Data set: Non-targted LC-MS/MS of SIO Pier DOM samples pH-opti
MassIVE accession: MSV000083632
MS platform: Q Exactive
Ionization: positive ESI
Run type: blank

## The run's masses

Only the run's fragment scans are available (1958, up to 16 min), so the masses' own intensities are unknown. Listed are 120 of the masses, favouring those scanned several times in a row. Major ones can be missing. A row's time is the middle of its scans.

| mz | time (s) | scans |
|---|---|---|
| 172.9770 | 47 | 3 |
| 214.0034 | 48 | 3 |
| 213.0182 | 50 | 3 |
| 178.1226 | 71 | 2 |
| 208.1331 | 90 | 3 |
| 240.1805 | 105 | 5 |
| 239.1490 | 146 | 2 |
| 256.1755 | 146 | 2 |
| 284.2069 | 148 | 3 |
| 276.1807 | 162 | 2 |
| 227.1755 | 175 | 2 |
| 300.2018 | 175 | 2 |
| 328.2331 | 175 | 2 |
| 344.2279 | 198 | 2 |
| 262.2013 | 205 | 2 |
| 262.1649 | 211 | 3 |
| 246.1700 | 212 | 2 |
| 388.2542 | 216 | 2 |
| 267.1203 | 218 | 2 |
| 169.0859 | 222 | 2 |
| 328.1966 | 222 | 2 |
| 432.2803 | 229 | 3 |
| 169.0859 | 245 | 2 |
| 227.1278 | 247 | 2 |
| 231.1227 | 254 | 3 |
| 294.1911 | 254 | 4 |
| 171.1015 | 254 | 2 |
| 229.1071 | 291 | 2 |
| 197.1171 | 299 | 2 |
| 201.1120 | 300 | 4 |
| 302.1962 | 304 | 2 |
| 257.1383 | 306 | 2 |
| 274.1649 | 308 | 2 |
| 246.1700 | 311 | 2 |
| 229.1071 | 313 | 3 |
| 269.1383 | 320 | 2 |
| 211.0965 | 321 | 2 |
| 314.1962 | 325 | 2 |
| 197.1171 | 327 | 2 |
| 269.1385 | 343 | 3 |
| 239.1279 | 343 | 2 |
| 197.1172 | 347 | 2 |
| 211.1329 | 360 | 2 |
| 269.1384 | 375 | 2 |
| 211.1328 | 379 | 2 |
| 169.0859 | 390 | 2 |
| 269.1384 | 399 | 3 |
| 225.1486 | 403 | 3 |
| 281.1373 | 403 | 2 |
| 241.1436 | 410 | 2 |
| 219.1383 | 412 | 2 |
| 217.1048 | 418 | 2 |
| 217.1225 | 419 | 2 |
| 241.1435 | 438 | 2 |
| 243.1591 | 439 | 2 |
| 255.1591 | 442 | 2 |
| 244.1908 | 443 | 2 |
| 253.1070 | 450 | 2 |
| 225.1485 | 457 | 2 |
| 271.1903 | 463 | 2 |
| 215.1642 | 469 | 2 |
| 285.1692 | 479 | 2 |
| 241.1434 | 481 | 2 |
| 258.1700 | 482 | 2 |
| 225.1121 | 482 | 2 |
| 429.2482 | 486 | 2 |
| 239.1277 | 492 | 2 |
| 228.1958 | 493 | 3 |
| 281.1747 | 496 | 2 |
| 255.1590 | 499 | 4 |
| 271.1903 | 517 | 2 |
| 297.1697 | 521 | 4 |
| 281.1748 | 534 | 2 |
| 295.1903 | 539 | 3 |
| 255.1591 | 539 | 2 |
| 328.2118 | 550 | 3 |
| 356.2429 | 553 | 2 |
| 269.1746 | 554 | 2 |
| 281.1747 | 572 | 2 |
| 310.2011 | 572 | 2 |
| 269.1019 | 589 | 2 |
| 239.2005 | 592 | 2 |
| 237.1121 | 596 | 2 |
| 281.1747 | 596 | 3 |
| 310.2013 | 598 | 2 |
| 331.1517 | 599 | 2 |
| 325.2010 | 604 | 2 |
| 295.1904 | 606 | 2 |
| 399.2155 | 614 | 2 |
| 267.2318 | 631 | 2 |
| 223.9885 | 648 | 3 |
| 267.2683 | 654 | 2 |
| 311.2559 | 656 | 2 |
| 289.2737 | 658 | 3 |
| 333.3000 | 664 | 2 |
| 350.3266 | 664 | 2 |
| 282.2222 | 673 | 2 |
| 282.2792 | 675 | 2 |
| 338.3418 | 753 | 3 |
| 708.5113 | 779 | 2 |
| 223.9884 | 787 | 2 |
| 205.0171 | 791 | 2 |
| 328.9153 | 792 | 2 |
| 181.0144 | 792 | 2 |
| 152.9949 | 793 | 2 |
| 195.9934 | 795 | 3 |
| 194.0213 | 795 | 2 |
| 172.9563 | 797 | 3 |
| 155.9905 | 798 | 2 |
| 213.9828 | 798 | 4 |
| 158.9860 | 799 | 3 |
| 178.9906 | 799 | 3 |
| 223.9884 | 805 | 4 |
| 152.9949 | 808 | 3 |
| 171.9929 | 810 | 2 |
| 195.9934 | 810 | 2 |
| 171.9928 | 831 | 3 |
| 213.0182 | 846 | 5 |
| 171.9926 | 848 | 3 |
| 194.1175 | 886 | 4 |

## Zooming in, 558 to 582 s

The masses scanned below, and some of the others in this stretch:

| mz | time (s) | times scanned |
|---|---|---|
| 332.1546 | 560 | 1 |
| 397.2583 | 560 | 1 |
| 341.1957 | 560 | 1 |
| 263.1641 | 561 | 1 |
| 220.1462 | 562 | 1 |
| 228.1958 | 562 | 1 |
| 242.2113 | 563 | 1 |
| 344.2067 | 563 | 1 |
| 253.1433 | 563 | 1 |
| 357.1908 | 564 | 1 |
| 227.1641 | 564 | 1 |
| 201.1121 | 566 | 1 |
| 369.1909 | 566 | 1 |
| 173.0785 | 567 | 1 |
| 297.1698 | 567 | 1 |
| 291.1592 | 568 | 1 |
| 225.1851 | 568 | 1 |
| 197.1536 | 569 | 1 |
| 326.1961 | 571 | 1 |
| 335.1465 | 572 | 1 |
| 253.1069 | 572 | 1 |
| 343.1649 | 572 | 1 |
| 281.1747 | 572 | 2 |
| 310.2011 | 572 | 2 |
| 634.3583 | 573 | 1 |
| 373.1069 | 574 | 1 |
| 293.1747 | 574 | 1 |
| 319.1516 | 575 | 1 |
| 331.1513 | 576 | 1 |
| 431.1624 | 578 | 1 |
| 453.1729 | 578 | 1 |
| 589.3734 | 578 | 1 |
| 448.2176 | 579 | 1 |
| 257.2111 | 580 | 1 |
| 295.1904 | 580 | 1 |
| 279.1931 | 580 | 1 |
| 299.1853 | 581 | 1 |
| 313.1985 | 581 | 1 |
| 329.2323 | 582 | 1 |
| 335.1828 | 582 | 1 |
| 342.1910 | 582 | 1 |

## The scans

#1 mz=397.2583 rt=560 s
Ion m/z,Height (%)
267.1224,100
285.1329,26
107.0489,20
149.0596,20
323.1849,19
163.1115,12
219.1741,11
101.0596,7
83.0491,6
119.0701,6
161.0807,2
Composition C22H37O6+; not identified further. Confidence 0.99. Likely class: Fatty Acyls.
Peak formulas, by exact mass: 83.0491 C5H7O+; 101.0596 C5H9O2+; 107.0489 C7H7O+; 119.0701 C5H11O3+; 149.0596 C9H9O2+; 163.1115 C11H15O+; 219.1741 C15H23O+; 267.1224 C14H19O5+; 285.1329 C14H21O6+; 323.1849 C18H27O5+ (C4H10O lost)

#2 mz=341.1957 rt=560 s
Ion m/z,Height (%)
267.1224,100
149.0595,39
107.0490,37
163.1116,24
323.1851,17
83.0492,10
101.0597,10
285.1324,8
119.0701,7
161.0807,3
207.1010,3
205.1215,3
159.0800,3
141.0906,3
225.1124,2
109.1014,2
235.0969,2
Composition C18H29O6+; not identified further. Confidence 1.00. Likely class: Benzene and substituted derivatives.
Peak formulas, by exact mass: 83.0492 C5H7O+; 101.0597 C5H9O2+; 107.0490 C7H7O+; 119.0701 C5H11O3+; 149.0595 C9H9O2+; 163.1116 C11H15O+; 267.1224 C14H19O5+ (C4H10O lost); 285.1324 C14H21O6+ (C4H8 lost); 323.1851 C18H27O5+ (H2O lost)

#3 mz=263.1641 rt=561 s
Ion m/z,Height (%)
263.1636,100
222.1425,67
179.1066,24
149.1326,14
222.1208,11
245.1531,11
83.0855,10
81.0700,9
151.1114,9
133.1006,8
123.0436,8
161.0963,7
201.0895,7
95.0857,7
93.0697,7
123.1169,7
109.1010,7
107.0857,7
Composition C16H23O3+; not identified further. Confidence 0.98.
Peak formulas, by exact mass: 81.0700 C6H9+; 83.0855 C6H11+; 93.0697 C7H9+; 95.0857 C7H11+; 107.0857 C8H11+; 109.1010 C8H13+; 123.0436 C7H7O2+; 123.1169 C9H15+; 133.1006 C10H13+; 149.1326 C11H17+; 151.1114 C10H15O+; 161.0963 C11H13O+; 179.1066 C11H15O2+ (C5H8O lost); 245.1531 C16H21O2+ (H2O lost); 263.1636 precursor

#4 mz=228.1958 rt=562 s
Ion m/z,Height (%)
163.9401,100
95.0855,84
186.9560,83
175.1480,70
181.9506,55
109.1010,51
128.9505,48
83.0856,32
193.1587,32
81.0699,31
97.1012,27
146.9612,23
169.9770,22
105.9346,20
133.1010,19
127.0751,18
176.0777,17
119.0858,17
Likely inorganic or metal-containing ion. Confidence 0.80.

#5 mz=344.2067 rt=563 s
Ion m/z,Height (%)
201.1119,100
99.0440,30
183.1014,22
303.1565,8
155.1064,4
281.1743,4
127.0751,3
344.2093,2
Composition C17H30NO6+; not identified further. Confidence 0.95.
Peak formulas, by exact mass: 99.0440 C5H7O2+; 155.1064 C9H15O2+; 183.1014 C10H15O3+; 201.1119 C10H17O4+; 344.2093 precursor

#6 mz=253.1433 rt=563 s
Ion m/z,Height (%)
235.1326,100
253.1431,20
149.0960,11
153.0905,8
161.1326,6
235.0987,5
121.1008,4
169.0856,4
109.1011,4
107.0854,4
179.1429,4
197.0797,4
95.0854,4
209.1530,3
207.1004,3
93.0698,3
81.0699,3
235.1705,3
Likely formula C14H20O4 ([M+H]+, ion C14H21O4+). Confidence 0.91.
Peak formulas, by exact mass: 107.0854 C8H11+; 109.1011 C8H13+; 121.1008 C9H13+; 149.0960 C10H13O+; 153.0905 C9H13O2+; 161.1326 C12H17+ (C2H4O4 lost); 169.0856 C9H13O3+ (C5H8O lost); 179.1429 C12H19O+ (C2H2O3 lost); 235.1326 C14H19O3+ (H2O lost); 253.1431 precursor

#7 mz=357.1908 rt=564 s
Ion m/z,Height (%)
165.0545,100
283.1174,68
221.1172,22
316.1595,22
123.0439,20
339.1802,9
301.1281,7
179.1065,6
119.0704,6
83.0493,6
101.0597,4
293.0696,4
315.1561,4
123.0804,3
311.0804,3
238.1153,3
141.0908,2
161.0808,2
Ion formula probably C18H29O7+. Confidence 0.59.
Peak formulas, by exact mass: 83.0493 C5H7O+; 101.0597 C5H9O2+; 119.0704 C5H11O3+; 123.0439 C7H7O2+; 165.0545 C9H9O3+; 179.1065 C11H15O2+; 221.1172 C13H17O3+; 283.1174 C14H19O6+ (C4H10O lost); 301.1281 C14H21O7+ (C4H8 lost); 339.1802 C18H27O6+ (H2O lost)

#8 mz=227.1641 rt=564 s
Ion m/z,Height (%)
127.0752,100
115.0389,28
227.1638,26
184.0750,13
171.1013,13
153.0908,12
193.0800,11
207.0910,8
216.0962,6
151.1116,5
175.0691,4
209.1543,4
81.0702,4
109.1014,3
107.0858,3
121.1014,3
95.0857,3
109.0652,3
Composition C13H23O3+; not identified further. Confidence 1.00.
Peak formulas, by exact mass: 115.0389 C5H7O3+; 127.0752 C7H11O2+; 151.1116 C10H15O+ (C3H8O2 lost); 153.0908 C9H13O2+ (C4H10O lost); 171.1013 C9H15O3+ (C4H8 lost); 227.1638 precursor

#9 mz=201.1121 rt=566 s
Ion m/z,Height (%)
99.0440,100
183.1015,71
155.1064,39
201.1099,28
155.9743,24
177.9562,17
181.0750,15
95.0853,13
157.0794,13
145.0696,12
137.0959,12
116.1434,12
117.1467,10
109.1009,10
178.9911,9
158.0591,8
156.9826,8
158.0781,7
Ion formula probably C10H17O4+. This spectrum alone may not be enough to confirm it. Confidence 0.84.
Peak formulas, by exact mass: 95.0853 C7H11+; 99.0440 C5H7O2+; 109.1009 C8H13+ (C2H4O4 lost); 137.0959 C9H13O+ (CH2O2 + H2O lost); 155.1064 C9H15O2+ (CH2O2 lost); 183.1015 C10H15O3+ (H2O lost); 201.1099 precursor

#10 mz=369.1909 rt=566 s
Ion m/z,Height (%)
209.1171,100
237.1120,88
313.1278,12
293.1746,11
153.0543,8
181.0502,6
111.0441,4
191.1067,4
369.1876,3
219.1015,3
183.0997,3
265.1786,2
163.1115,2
Ion formula probably C19H29O7+. Confidence 0.63.
Peak formulas, by exact mass: 153.0543 C8H9O3+; 181.0502 C9H9O4+; 209.1171 C12H17O3+; 237.1120 C13H17O4+; 293.1746 C17H25O4+ (C2H4O3 lost); 313.1278 C15H21O7+ (C4H8 lost); 369.1876 precursor

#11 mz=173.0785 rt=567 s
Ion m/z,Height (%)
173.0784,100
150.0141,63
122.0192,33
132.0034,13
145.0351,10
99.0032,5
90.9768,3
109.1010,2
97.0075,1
Ion formula probably C6H14NaO4+. This spectrum alone may not be enough to confirm it.

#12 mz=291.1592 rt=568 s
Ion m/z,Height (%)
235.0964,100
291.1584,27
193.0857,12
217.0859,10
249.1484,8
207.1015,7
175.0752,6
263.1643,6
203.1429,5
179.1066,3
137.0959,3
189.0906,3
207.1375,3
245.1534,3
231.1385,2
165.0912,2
Composition C17H23O4+; not identified further. Confidence 0.99.
Peak formulas, by exact mass: 175.0752 C11H11O2+; 193.0857 C11H13O3+ (C6H10O lost); 203.1429 C14H19O+ (C3H4O3 lost); 207.1015 C12H15O3+ (C5H8O lost); 217.0859 C13H13O3+ (C4H10O lost); 235.0964 C13H15O4+ (C4H8 lost); 249.1484 C15H21O3+ (C2H2O lost); 263.1643 C16H23O3+ (CO lost); 291.1584 precursor

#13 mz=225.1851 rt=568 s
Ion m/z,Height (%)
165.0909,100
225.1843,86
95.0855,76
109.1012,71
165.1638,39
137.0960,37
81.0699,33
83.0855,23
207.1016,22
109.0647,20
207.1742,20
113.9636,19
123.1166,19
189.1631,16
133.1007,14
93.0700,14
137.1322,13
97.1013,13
Ion formula probably C14H25O2+. Confidence 0.71.
Peak formulas, by exact mass: 81.0699 C6H9+; 83.0855 C6H11+; 93.0700 C7H9+; 95.0855 C7H11+; 97.1013 C7H13+; 109.0647 C7H9O+; 109.1012 C8H13+; 123.1166 C9H15+; 137.0960 C9H13O+ (C5H12O lost); 137.1322 C10H17+ (C4H8O2 lost); 165.1638 C12H21+ (C2H4O2 lost); 189.1631 C14H21+ (2 H2O lost); 207.1742 C14H23O+ (H2O lost); 225.1843 precursor

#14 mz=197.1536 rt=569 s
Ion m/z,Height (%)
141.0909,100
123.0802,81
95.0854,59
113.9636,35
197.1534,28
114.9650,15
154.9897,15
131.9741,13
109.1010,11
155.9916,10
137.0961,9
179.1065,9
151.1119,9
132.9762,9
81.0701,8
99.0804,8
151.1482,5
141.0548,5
Composition C12H21O2+; not identified further. Confidence 1.00.
Peak formulas, by exact mass: 81.0701 C6H9+; 95.0854 C7H11+; 99.0804 C6H11O+ (C6H10O lost); 109.1010 C8H13+ (C4H8O2 lost); 123.0802 C8H11O+ (C4H10O lost); 137.0961 C9H13O+ (C3H8O lost); 141.0909 C8H13O2+ (C4H8 lost); 151.1119 C10H15O+ (C2H6O lost); 151.1482 C11H19+ (CH2O2 lost); 197.1534 precursor

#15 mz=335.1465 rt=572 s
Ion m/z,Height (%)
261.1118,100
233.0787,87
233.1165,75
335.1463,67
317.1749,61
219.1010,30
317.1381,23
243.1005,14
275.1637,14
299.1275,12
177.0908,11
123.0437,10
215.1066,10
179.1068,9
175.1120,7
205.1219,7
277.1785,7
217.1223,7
Ion formula probably C16H24NaO6+. This spectrum alone may not be enough to confirm it. Confidence 0.70.
Peak formulas, by exact mass: 123.0437 C7H7O2+; 175.1120 C12H15O+; 177.0908 C11H13O2+; 179.1068 C11H15O2+; 205.1219 C13H17O2+; 215.1066 C14H15O2+; 217.1223 C14H17O2+; 219.1010 C13H15O3+; 233.0787 C11H14NaO4+; 233.1165 C14H17O3+; 243.1005 C15H15O3+; 261.1118 C15H17O4+; 335.1463 precursor

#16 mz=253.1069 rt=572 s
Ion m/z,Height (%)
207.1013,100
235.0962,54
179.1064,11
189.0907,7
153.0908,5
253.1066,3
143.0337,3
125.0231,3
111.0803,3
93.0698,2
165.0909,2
Composition C13H17O5+; not identified further. Confidence 1.00.
Peak formulas, by exact mass: 153.0908 C9H13O2+; 179.1064 C11H15O2+ (C2H2O3 lost); 189.0907 C12H13O2+ (CH2O2 + H2O lost); 207.1013 C12H15O3+ (CH2O2 lost); 235.0962 C13H15O4+ (H2O lost); 253.1066 precursor

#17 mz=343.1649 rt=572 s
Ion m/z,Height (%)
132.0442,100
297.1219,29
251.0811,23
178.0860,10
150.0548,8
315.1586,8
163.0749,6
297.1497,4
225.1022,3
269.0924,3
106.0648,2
[M+H]+ of C19H22N2O4; a weak lead is CCOC(=O)Nc1ccccc1Cc1ccccc1NC(=O)OCC or something close to it. Confidence 0.52. Likely class: Benzene and substituted derivatives.
Peak formulas, by exact mass: 132.0442 C8H6NO+; 150.0548 C8H8NO2+; 163.0749 C10H11O2+; 178.0860 C10H12NO2+
Ranked candidates for C19H22N2O4 [M+H]+: 0.32 CCOC(=O)Nc1ccccc1Cc1ccccc1NC(=O)OCC; 0.26 CCOC(=O)Nc1ccc(Cc2ccc(NC(=O)OCC)cc2)cc1; 0.06 CCOC(=O)Nc1ccc(Cc2ccccc2NC(=O)OCC)cc1; 0.36 something else

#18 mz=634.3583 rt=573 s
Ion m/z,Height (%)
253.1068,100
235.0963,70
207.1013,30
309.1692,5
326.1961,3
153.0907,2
Composition C34H52NO10+; not identified further. Confidence 0.95.
Peak formulas, by exact mass: 207.1013 C12H15O3+; 235.0963 C13H15O4+; 253.1068 C13H17O5+; 309.1692 C17H25O5+

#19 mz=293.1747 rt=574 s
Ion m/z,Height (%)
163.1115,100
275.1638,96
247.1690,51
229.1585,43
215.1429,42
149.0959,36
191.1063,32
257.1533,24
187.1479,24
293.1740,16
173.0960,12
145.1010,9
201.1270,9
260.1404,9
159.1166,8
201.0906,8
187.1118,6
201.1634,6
Likely formula C17H24O4 ([M+H]+, ion C17H25O4+). Confidence 0.83.
Peak formulas, by exact mass: 145.1010 C11H13+; 149.0959 C10H13O+; 159.1166 C12H15+; 163.1115 C11H15O+; 173.0960 C12H13O+; 187.1118 C13H15O+; 187.1479 C14H19+; 191.1063 C12H15O2+; 201.1270 C14H17O+ (C3H8O3 lost); 201.1634 C15H21+ (C2H4O4 lost); 215.1429 C15H19O+ (C2H6O3 lost); 229.1585 C16H21O+ (CH2O2 + H2O lost); 247.1690 C16H23O2+ (CH2O2 lost); 257.1533 C17H21O2+ (2 H2O lost); 275.1638 C17H23O3+ (H2O lost); 293.1740 precursor

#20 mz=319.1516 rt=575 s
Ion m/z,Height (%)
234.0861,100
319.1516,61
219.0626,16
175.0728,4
Likely formula C16H24O5 ([M+Na]+, ion C16H24NaO5+). Confidence 0.85.
Peak formulas, by exact mass: 175.0728 C9H12NaO2+; 219.0626 C10H12NaO4+; 234.0861 C11H15NaO4+•; 319.1516 precursor

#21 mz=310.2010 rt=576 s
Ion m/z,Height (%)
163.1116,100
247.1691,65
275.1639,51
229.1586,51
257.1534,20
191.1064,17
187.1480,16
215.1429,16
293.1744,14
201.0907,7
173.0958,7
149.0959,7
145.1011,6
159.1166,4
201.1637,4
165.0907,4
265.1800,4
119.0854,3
Composition C17H28NO4+; not identified further. Confidence 1.00.
Peak formulas, by exact mass: 145.1011 C11H13+; 149.0959 C10H13O+; 159.1166 C12H15+; 163.1116 C11H15O+; 187.1480 C14H19+; 191.1064 C12H15O2+; 201.1637 C15H21+; 215.1429 C15H19O+; 229.1586 C16H21O+; 247.1691 C16H23O2+ (CH5NO2 lost); 257.1534 C17H21O2+ (2 H2O + NH3 lost); 275.1639 C17H23O3+ (H2O + NH3 lost); 293.1744 C17H25O4+ (NH3 lost)

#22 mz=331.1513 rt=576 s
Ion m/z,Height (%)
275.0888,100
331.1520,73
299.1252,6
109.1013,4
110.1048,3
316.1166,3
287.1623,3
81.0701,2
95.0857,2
Likely formula C17H24O5 ([M+Na]+, ion C17H24NaO5+). Confidence 0.84.
Peak formulas, by exact mass: 275.0888 C13H16NaO5+ (C4H8 lost); 299.1252 C16H20NaO4+ (CH4O lost); 331.1520 precursor

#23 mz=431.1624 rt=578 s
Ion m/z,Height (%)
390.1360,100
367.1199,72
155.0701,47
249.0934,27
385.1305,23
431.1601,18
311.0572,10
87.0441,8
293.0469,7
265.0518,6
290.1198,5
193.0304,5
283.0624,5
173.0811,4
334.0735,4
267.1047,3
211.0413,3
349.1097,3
Low-mass fragments fit 155.0701 C8H11O3+, 87.0441 C4H7O2+.

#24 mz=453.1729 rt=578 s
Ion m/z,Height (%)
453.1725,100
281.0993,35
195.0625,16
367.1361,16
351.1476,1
[M+Na]+ of C20H30O10; best candidate, uncertain: CC1CC(=O)OC(C)CC(=O)OC(C)CC(=O)OC(C)CC(=O)OC(C)CC(=O)O1. Confidence 0.51. Likely class: Carboxylic acids and derivatives.
Peak formulas, by exact mass: 195.0625 C8H12NaO4+; 281.0993 C12H18NaO6+; 367.1361 C16H24NaO8+ (C4H6O2 lost); 453.1725 precursor
Ranked candidates for C20H30O10 [M+Na]+: 0.51 CC1CC(=O)OC(C)CC(=O)OC(C)CC(=O)OC(C)CC(=O)OC(C)CC(=O)O1; 0.04 CCC1OC(=O)C(CC)OC(=O)C(CC)OC(=O)C(CC)OC(=O)C(CC)OC1=O; 0.45 something else

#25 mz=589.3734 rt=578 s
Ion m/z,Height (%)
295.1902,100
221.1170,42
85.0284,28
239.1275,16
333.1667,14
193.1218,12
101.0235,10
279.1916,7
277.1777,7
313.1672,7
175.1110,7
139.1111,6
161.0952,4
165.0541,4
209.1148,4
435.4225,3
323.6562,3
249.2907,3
Ion formula probably C34H53O8+. Confidence 0.82.
Peak formulas, by exact mass: 85.0284 C4H5O2+; 101.0235 C4H5O3+; 139.1111 C9H15O+; 161.0952 C11H13O+; 175.1110 C12H15O+; 193.1218 C12H17O2+; 221.1170 C13H17O3+; 239.1275 C13H19O4+; 295.1902 C17H27O4+

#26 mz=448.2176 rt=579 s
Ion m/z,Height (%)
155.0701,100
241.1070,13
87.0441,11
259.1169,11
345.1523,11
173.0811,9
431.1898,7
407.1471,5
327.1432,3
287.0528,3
Appears at about the same time as scan 24, and the two masses fit one molecule, C20H30O10, as [M+Na]+ there and [M+NH4]+ here. [M+NH4]+ of C20H30O10; best candidate, uncertain: CC1CC(=O)OC(C)CC(=O)OC(C)CC(=O)OC(C)CC(=O)OC(C)CC(=O)O1. Confidence 0.66.
Peak formulas, by exact mass: 87.0441 C4H7O2+; 155.0701 C8H11O3+; 173.0811 C8H13O4+; 241.1070 C12H17O5+; 259.1169 C12H19O6+; 431.1898 C20H31O10+ (NH3 lost)
Ranked candidates for C20H30O10 [M+NH4]+: 0.66 CC1CC(=O)OC(C)CC(=O)OC(C)CC(=O)OC(C)CC(=O)OC(C)CC(=O)O1; 0.03 CCC1OC(=O)C(CC)OC(=O)C(CC)OC(=O)C(CC)OC(=O)C(CC)OC1=O; 0.31 something else

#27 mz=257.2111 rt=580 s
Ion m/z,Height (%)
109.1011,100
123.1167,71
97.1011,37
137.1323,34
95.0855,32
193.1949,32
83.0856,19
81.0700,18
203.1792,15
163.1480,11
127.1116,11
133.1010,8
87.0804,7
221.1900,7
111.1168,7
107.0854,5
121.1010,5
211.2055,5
Likely formula C15H28O3 ([M+H]+, ion C15H29O3+). Confidence 0.93.
Peak formulas, by exact mass: 81.0700 C6H9+; 83.0856 C6H11+; 87.0804 C5H11O+; 95.0855 C7H11+; 97.1011 C7H13+; 107.0854 C8H11+; 109.1011 C8H13+; 111.1168 C8H15+; 121.1010 C9H13+; 123.1167 C9H15+; 127.1116 C8H15O+; 133.1010 C10H13+; 137.1323 C10H17+; 163.1480 C12H19+; 193.1949 C14H25+ (CH2O2 + H2O lost); 203.1792 C15H23+ (3 H2O lost); 211.2055 C14H27O+ (CH2O2 lost); 221.1900 C15H25O+ (2 H2O lost)

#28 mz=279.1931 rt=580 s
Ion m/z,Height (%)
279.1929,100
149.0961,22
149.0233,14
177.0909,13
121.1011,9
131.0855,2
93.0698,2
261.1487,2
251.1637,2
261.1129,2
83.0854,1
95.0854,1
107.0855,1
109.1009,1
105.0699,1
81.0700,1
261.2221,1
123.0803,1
Appears at about the same time as scan 27, and together they fit one molecule, C15H28O3, as [M+H]+ there and [M+Na]+ here. That would make the ion C15H28NaO3+.
Peak formulas, by exact mass: 83.0854 C6H11+; 93.0698 C7H9+; 95.0854 C7H11+; 105.0699 C8H9+; 107.0855 C8H11+; 109.1009 C8H13+; 121.1011 C9H13+; 131.0855 C10H11+; 149.0961 C10H13O+; 279.1929 precursor

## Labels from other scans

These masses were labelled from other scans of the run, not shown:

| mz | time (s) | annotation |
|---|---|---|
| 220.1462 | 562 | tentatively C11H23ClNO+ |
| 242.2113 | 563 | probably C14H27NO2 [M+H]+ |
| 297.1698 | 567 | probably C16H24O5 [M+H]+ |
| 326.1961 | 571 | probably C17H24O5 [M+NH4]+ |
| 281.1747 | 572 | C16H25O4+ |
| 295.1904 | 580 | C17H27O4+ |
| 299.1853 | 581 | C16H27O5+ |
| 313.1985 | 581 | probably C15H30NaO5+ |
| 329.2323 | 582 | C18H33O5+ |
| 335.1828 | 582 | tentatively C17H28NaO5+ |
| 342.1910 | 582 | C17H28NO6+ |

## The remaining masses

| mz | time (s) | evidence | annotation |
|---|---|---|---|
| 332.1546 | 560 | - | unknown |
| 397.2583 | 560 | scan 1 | C22H37O6+ |
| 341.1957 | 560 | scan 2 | C18H29O6+ |
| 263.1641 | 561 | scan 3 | C16H23O3+ |
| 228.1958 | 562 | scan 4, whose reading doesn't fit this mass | unknown |
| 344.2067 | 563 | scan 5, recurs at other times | C17H30NO6+ (perhaps background, or a peak's tail) |
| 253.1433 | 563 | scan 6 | probably C14H20O4 [M+H]+ |
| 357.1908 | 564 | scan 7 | tentatively C18H29O7+ |
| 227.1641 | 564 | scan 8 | C13H23O3+ |
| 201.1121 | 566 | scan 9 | tentatively C10H17O4+ |
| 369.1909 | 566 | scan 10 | tentatively C19H29O7+ |
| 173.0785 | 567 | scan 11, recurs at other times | tentatively C6H14NaO4+ (perhaps background, or a peak's tail) |
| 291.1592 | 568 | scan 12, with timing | probably [M+H-H2O]+ of the molecule that gives 326.1961 (C17H24O5) |
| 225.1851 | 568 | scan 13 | tentatively C14H25O2+ |
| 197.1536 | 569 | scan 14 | C12H21O2+ |
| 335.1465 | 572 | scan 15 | tentatively C16H24NaO6+ |
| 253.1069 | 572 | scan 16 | C13H17O5+ |
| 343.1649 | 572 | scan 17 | tentatively CCOC(=O)Nc1ccccc1Cc1ccccc1NC(=O)OCC or an isomer, C19H22N2O4 [M+H]+, usually a lab contaminant |
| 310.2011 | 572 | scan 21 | C17H28NO4+ |
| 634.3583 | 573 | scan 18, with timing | probably [2M+NH4]+ of the molecule that gives 326.1961 (C17H24O5) |
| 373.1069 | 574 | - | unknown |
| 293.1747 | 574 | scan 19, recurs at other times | probably C17H24O4 [M+H]+ (perhaps background, or a peak's tail) |
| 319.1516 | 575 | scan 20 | probably C16H24O5 [M+Na]+ |
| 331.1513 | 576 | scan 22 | probably C17H24O5 [M+Na]+ |
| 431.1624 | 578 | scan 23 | unknown |
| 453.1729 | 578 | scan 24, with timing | probably [M+Na]+ of the molecule that gives 448.2176 (C20H30O10), usually a lab contaminant |
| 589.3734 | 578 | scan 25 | tentatively C34H53O8+ |
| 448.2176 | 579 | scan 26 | tentatively CC1CC(=O)OC(C)CC(=O)OC(C)CC(=O)OC(C)CC(=O)OC(C)CC(=O)O1, C20H30O10 [M+NH4]+, usually a lab contaminant |
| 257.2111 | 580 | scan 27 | probably C15H28O3 [M+H]+ |
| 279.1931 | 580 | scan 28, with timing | probably [M+Na]+ of the molecule that gives 257.2111 (C15H28O3) |

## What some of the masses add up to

- At 571 s, 3 masses probably come from one molecule, C17H24O5: 326.1961 [M+NH4]+, 291.1592 [M+H-H2O]+ and 634.3583 [2M+NH4]+.
- At 579 s, 2 masses probably come from one molecule, tentatively CC1CC(=O)OC(C)CC(=O)OC(C)CC(=O)OC(C)CC(=O)OC(C)CC(=O)O1 (C20H30O10), usually a lab contaminant: 448.2176 [M+NH4]+ and 453.1729 [M+Na]+.
- At 580 s, 2 masses probably come from one molecule, C15H28O3: 257.2111 [M+H]+ and 279.1931 [M+Na]+.